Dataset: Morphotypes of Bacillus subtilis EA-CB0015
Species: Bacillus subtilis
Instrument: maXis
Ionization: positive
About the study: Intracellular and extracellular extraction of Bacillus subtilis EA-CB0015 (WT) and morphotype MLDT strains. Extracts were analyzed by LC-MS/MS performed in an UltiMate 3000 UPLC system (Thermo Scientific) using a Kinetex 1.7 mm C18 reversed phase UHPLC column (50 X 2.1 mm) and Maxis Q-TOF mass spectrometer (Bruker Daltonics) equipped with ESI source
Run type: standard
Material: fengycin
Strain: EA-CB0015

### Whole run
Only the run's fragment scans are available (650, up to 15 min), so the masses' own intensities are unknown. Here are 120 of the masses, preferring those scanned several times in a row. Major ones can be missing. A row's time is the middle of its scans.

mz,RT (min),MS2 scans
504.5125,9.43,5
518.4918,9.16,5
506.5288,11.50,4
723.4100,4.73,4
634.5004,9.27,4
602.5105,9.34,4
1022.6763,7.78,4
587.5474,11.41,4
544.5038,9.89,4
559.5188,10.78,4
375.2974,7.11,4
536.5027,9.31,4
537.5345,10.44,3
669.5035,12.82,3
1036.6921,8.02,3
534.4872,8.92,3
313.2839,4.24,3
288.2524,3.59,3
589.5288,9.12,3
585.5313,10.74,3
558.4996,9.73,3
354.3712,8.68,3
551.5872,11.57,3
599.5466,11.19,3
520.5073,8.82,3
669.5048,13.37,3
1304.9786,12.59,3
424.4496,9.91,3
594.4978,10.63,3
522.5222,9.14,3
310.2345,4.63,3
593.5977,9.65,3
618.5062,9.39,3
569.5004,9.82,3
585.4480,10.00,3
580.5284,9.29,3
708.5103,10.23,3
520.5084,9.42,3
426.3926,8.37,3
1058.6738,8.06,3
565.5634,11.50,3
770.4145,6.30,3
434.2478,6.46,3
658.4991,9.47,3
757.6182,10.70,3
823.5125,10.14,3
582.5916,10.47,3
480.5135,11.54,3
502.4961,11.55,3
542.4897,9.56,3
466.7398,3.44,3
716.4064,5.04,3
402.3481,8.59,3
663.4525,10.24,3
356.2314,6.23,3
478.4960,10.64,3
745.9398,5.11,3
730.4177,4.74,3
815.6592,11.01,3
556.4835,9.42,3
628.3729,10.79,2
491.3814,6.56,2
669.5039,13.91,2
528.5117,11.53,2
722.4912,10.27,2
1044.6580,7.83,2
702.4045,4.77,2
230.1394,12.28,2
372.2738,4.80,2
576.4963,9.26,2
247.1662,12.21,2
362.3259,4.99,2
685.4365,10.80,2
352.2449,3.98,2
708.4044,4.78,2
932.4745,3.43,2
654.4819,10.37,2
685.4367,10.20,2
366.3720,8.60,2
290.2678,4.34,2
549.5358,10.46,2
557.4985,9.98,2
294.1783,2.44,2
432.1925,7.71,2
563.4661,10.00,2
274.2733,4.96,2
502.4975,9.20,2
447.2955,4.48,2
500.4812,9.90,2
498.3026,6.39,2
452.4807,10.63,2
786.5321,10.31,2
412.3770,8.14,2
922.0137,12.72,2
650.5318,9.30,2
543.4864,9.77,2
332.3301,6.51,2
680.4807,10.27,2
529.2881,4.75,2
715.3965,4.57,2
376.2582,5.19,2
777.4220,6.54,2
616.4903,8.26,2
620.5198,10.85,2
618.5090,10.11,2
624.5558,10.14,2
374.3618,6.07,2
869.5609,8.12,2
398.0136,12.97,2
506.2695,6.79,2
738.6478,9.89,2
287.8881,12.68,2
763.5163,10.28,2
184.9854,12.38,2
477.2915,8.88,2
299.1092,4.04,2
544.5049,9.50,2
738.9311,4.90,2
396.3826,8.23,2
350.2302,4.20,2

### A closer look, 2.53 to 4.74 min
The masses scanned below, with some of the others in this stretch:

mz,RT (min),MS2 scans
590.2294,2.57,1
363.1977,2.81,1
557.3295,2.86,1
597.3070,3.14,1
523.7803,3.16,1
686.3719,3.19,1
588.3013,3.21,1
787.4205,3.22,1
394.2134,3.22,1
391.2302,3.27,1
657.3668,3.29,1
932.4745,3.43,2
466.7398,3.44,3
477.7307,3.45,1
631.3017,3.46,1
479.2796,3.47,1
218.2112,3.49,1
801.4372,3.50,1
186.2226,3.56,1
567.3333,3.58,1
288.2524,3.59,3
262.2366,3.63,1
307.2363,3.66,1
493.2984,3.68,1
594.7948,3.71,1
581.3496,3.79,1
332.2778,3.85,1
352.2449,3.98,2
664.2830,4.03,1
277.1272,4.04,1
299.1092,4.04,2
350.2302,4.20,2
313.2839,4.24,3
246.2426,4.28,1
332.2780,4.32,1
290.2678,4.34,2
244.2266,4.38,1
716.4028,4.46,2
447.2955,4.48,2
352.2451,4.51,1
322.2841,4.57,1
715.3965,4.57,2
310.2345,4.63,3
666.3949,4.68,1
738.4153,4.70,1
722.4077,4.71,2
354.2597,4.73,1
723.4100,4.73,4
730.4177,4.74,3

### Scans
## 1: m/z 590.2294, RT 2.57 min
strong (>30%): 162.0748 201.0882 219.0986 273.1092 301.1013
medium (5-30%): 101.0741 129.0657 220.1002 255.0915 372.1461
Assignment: Formula: undetermined. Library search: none.

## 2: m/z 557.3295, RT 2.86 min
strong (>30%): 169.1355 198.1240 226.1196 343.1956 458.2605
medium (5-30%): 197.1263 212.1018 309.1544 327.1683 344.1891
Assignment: Small ions: 169.1355 C9H17N2O+. Formula: undetermined. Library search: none.

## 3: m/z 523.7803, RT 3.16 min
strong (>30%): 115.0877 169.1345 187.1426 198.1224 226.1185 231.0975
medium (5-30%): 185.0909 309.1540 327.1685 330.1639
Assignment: Small ions: 115.0877 C5H11N2O+. Formula: undetermined. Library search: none.

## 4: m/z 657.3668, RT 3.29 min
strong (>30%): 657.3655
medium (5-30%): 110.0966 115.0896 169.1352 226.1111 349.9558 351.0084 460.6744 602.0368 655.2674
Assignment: Best ion formula, uncertain: C30H53N6O8S+. This scan alone may not settle the call. Confidence 0.64.
Peaks: 110.0966 = C7H12N+; 169.1352 = C9H17N2O+; 657.3655 = C30H53N6O8S+ (precursor)

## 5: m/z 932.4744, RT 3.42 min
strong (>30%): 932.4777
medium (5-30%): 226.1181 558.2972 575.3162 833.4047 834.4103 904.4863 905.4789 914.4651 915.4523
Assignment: Neutral losses: NH3 to 915.4523, H2O to 914.4651, CO to 904.4863. Formula: undetermined. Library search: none.

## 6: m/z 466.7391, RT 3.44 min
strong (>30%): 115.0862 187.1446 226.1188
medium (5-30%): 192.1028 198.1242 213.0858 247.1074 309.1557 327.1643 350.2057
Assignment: Small ions: 115.0862 C5H11N2O+. Formula: undetermined. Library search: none.

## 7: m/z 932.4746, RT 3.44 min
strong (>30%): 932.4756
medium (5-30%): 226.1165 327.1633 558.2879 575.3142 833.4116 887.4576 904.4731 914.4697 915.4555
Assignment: Neutral losses: NH3 to 915.4555, H2O to 914.4697, CH3NO to 887.4576. Formula: undetermined. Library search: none.

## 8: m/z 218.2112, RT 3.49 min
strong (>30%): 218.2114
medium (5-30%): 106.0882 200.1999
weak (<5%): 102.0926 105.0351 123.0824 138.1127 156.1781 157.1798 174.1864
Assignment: Likely formula C12H27NO2 ([M+H]+, ion C12H28NO2+). Confidence 0.80.
Possible structures for C12H27NO2 [M+H]+ (probability): 2-[2-hydroxyethyl(octyl)amino]ethanol, CCCCCCCCN(CCO)CCO: 0.43; not listed: 0.57
Peaks: 102.0926 = C5H12NO+; 174.1864 = C10H24NO+ (C2H4O lost); 200.1999 = C12H26NO+ (H2O lost); 218.2114 = C12H28NO2+ (precursor)

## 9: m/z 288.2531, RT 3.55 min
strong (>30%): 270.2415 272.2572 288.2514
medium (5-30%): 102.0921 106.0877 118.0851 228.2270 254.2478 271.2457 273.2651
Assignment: Composition C16H34NO3+; not identified further. Confidence 0.94.
Peaks: 102.0921 = C5H12NO+; 106.0877 = C4H12NO2+; 270.2415 = C16H32NO2+ (H2O lost); 288.2514 = C16H34NO3+ (precursor)

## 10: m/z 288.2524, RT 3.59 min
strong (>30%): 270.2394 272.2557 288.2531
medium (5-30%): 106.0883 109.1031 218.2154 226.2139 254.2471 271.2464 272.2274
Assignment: Best ion formula, uncertain: C16H34NO3+.

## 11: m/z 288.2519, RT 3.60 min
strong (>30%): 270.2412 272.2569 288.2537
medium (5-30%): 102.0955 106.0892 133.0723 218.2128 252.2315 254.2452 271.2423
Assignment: Best ion formula, uncertain: C16H34NO3+. Confidence 0.66.
Peaks: 218.2128 = C12H28NO2+ (C4H6O lost); 252.2315 = C16H30NO+ (2 H2O lost); 270.2412 = C16H32NO2+ (H2O lost); 288.2537 = C16H34NO3+ (precursor)

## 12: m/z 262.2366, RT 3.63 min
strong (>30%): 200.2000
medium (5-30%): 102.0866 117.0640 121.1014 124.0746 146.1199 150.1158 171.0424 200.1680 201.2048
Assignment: [M+H]+ of C14H31NO3; best candidate, uncertain: 2-[2-(2-hydroxyethoxy)ethyl-octylamino]ethanol, CCCCCCCCN(CCO)CCOCCO. This scan alone may not settle the call. Confidence 0.54.
Possible structures for C14H31NO3 [M+H]+ (probability): 2-[2-(2-hydroxyethoxy)ethyl-octylamino]ethanol, CCCCCCCCN(CCO)CCOCCO: 0.54; not listed: 0.46
Peaks: 121.1014 = C9H13+; 200.2000 = C12H26NO+ (C2H6O2 lost)

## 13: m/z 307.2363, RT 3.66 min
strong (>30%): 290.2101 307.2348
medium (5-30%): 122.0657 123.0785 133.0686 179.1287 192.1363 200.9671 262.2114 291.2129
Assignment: Neutral losses: NH3 to 290.2101. Ranked ion formulas (unconfirmed): C18H31N2O2+, score 0.46; C13H31N4O4+, score 0.41. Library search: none.

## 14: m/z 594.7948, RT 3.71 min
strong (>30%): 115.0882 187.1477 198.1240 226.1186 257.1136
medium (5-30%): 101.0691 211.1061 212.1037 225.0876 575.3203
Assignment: Small ions: 115.0882 C5H11N2O+. Formula: undetermined. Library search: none.

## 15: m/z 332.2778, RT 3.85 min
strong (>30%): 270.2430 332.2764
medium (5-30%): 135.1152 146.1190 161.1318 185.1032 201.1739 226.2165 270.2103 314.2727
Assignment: Ranked ion formulas (unconfirmed): C18H38NO4+, score 0.57. Assuming C18H38NO4+: peaks explained: 314.2727 C18H36NO3+, 270.2430 C16H32NO2+, 226.2165 C14H28NO+, 161.1318 C12H17+. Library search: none.

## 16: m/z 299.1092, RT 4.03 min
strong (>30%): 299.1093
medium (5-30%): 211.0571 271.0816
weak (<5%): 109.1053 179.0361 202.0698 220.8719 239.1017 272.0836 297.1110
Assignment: Best ion formula, uncertain: C12H20NaO7+. This scan alone may not settle the call.

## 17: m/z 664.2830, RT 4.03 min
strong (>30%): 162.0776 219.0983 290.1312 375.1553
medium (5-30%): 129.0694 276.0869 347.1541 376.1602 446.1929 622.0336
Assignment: Formula: undetermined. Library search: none.

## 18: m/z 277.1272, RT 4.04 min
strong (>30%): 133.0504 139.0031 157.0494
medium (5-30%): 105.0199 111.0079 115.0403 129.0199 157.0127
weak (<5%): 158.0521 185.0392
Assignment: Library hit: Triethyl citrate; C12H20O7; [M+H]+; CCOC(=O)CC(O)(CC(=O)OCC)C(=O)OCC.
Peaks: 105.0199 = C3H5O4+; 111.0079 = C5H3O3+; 115.0403 = C5H7O3+; 129.0199 = C5H5O4+; 133.0504 = C5H9O4+; 157.0494 = C7H9O4+

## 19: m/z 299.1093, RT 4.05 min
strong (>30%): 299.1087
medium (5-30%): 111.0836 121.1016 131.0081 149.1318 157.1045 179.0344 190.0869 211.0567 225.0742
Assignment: Elutes with scan 18, and together they fit one molecule, C12H20O7, as [M+H]+ there and [M+Na]+ here. [M+Na]+ of C12H20O7; best candidate, uncertain: Triethyl citrate, CCOC(=O)CC(O)(CC(=O)OCC)C(=O)OCC.

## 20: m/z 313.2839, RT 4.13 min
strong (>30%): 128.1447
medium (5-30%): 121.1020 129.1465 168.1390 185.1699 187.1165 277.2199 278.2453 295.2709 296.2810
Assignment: Best ion formula, uncertain: C18H37N2O2+. Confidence 0.81.
Peaks: 121.1020 = C9H13+; 128.1447 = C8H18N+; 168.1390 = C10H18NO+

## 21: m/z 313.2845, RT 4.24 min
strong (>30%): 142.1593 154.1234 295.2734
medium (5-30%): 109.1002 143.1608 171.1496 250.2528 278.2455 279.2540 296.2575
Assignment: Composition C18H37N2O2+; not identified further. Confidence 0.93.
Peaks: 109.1002 = C8H13+; 142.1593 = C9H20N+; 154.1234 = C9H16NO+; 171.1496 = C9H19N2O+; 250.2528 = C17H32N+ (CH5NO2 lost); 295.2734 = C18H35N2O+ (H2O lost); 296.2575 = C18H34NO2+ (NH3 lost)

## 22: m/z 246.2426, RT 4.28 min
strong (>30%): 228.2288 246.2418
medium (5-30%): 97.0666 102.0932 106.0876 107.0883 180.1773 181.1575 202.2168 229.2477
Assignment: Best ion formula, uncertain: C14H32NO2+.

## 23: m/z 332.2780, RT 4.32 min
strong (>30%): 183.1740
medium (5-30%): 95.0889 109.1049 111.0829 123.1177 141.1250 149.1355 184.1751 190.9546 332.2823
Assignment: Best ion formula, uncertain: C18H38NO4+. Confidence 0.54.
Peaks: 123.1177 = C9H15+; 183.1740 = C12H23O+; 332.2823 = C18H38NO4+ (precursor)

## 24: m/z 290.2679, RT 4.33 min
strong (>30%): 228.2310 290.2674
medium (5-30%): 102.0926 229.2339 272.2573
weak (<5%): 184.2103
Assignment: Likely formula C16H35NO3 ([M+H]+, ion C16H36NO3+). Confidence 0.79.
Possible structures for C16H35NO3 [M+H]+ (probability): N,N-bis(2-hydroxyethyl)dodecan-1-amine oxide, CCCCCCCCCCCC[N+]([O-])(CCO)CCO: 0.23; 2-[decyl-[2-(2-hydroxyethoxy)ethyl]amino]ethanol, CCCCCCCCCCN(CCO)CCOCCO: 0.21; 1-[bis(2-hydroxyethyl)amino]dodecan-2-ol, CCCCCCCCCCC(O)CN(CCO)CCO: 0.05; not listed: 0.51
Peaks: 102.0926 = C5H12NO+; 228.2310 = C14H30NO+ (C2H6O2 lost); 272.2573 = C16H34NO2+ (H2O lost); 290.2674 = C16H36NO3+ (precursor)

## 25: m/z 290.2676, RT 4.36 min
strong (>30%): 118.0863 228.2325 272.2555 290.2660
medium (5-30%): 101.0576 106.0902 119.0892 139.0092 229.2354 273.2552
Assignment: Small ions: 118.0863 C5H12NO2+. Formula: undetermined. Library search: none.

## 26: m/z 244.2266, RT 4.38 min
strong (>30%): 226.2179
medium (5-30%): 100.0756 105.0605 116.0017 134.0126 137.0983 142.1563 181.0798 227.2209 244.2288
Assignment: Neutral losses: H2O to 226.2179. Ranked ion formulas (unconfirmed): C14H30NO2+, score 0.86. Top candidate: [M+H]+ of C14H29NO2. Assuming C14H30NO2+: fragment formulas: 226.2179 C14H28NO+, 100.0756 C5H10NO+. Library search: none.

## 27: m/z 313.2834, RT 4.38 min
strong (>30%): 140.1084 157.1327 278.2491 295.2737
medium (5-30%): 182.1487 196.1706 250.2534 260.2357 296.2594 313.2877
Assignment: Best ion formula, uncertain: C18H37N2O2+. Confidence 0.81.
Peaks: 140.1084 = C8H14NO+; 157.1327 = C8H17N2O+; 196.1706 = C12H22NO+; 250.2534 = C17H32N+ (CH5NO2 lost); 260.2357 = C18H30N+ (2 H2O + NH3 lost); 278.2491 = C18H32NO+ (H2O + NH3 lost); 295.2737 = C18H35N2O+ (H2O lost); 296.2594 = C18H34NO2+ (NH3 lost); 313.2877 = C18H37N2O2+ (precursor)

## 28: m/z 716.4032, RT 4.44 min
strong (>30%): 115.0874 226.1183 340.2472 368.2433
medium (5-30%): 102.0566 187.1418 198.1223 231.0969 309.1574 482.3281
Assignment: Small ions: 115.0874 C5H11N2O+, 102.0566 C4H8NO2+. Formula: undetermined. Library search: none.

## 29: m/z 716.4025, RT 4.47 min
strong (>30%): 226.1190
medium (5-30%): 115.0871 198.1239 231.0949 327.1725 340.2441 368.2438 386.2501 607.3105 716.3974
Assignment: Small ions: 115.0871 C5H11N2O+. Formula: undetermined. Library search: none.

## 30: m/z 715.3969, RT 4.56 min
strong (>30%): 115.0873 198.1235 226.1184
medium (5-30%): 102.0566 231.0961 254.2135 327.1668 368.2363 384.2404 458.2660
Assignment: Small ions: 115.0873 C5H11N2O+, 102.0566 C4H8NO2+. Formula: undetermined. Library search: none.

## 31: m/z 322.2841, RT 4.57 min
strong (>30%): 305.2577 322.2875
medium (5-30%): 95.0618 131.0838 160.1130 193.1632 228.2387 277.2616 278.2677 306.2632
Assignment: Likely formula C19H35N3O ([M+H]+, ion C19H36N3O+). This scan alone may not settle the call. Confidence 0.77.
Peaks: 95.0618 = C5H7N2+; 160.1130 = C11H14N+; 305.2577 = C19H33N2O+ (NH3 lost); 322.2875 = C19H36N3O+ (precursor)

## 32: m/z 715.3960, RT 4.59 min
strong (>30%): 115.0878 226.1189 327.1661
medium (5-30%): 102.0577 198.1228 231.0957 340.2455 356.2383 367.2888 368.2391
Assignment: Small ions: 115.0878 C5H11N2O+. Formula: undetermined. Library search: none.

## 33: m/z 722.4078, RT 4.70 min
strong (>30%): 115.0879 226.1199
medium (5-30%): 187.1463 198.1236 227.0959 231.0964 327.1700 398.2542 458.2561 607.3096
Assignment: Small ions: 115.0879 C5H11N2O+. Formula: undetermined. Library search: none.

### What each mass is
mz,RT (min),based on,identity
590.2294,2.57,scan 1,unknown
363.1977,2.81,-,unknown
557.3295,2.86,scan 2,unknown
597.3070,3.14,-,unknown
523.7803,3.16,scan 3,unknown
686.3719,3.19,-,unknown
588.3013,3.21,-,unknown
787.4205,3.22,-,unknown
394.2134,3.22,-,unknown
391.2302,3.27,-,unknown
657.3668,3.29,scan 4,tentatively C30H53N6O8S+
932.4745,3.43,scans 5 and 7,unknown
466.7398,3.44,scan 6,unknown
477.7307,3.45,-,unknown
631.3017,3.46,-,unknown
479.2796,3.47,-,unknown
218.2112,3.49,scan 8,probably C12H27NO2 [M+H]+
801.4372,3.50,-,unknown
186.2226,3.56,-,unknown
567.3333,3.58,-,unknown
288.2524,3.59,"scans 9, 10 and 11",C16H34NO3+
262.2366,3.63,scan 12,"tentatively 2-[2-(2-hydroxyethoxy)ethyl-octylamino]ethanol, C14H31NO3 [M+H]+, usually a lab contaminant"
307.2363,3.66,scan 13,unknown
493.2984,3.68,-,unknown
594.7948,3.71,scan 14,unknown
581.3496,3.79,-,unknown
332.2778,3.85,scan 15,unknown
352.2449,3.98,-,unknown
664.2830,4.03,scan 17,unknown
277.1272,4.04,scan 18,"putatively Triethyl citrate, C12H20O7 [M+H]+, usually a lab contaminant"
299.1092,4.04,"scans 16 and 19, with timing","probably [M+Na]+ of the molecule that gives 277.1272 (putatively Triethyl citrate), usually a lab contaminant"
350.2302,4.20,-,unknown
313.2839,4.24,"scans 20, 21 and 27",tentatively C18H37N2O2+
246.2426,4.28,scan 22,tentatively C14H32NO2+
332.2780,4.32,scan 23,tentatively C18H38NO4+
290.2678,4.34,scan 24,probably C16H35NO3 [M+H]+
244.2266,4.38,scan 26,unknown
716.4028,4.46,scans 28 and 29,unknown
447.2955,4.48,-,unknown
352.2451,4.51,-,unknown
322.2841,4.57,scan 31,probably C19H35N3O [M+H]+
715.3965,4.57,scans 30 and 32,unknown
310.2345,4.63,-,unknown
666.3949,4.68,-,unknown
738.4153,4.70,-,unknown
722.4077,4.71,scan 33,unknown
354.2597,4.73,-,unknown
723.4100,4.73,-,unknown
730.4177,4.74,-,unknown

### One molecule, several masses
- At 4.04 min, 2 masses probably come from one molecule, putatively Triethyl citrate (C12H20O7), usually a lab contaminant: 277.1272 [M+H]+ and 299.1092 [M+Na]+.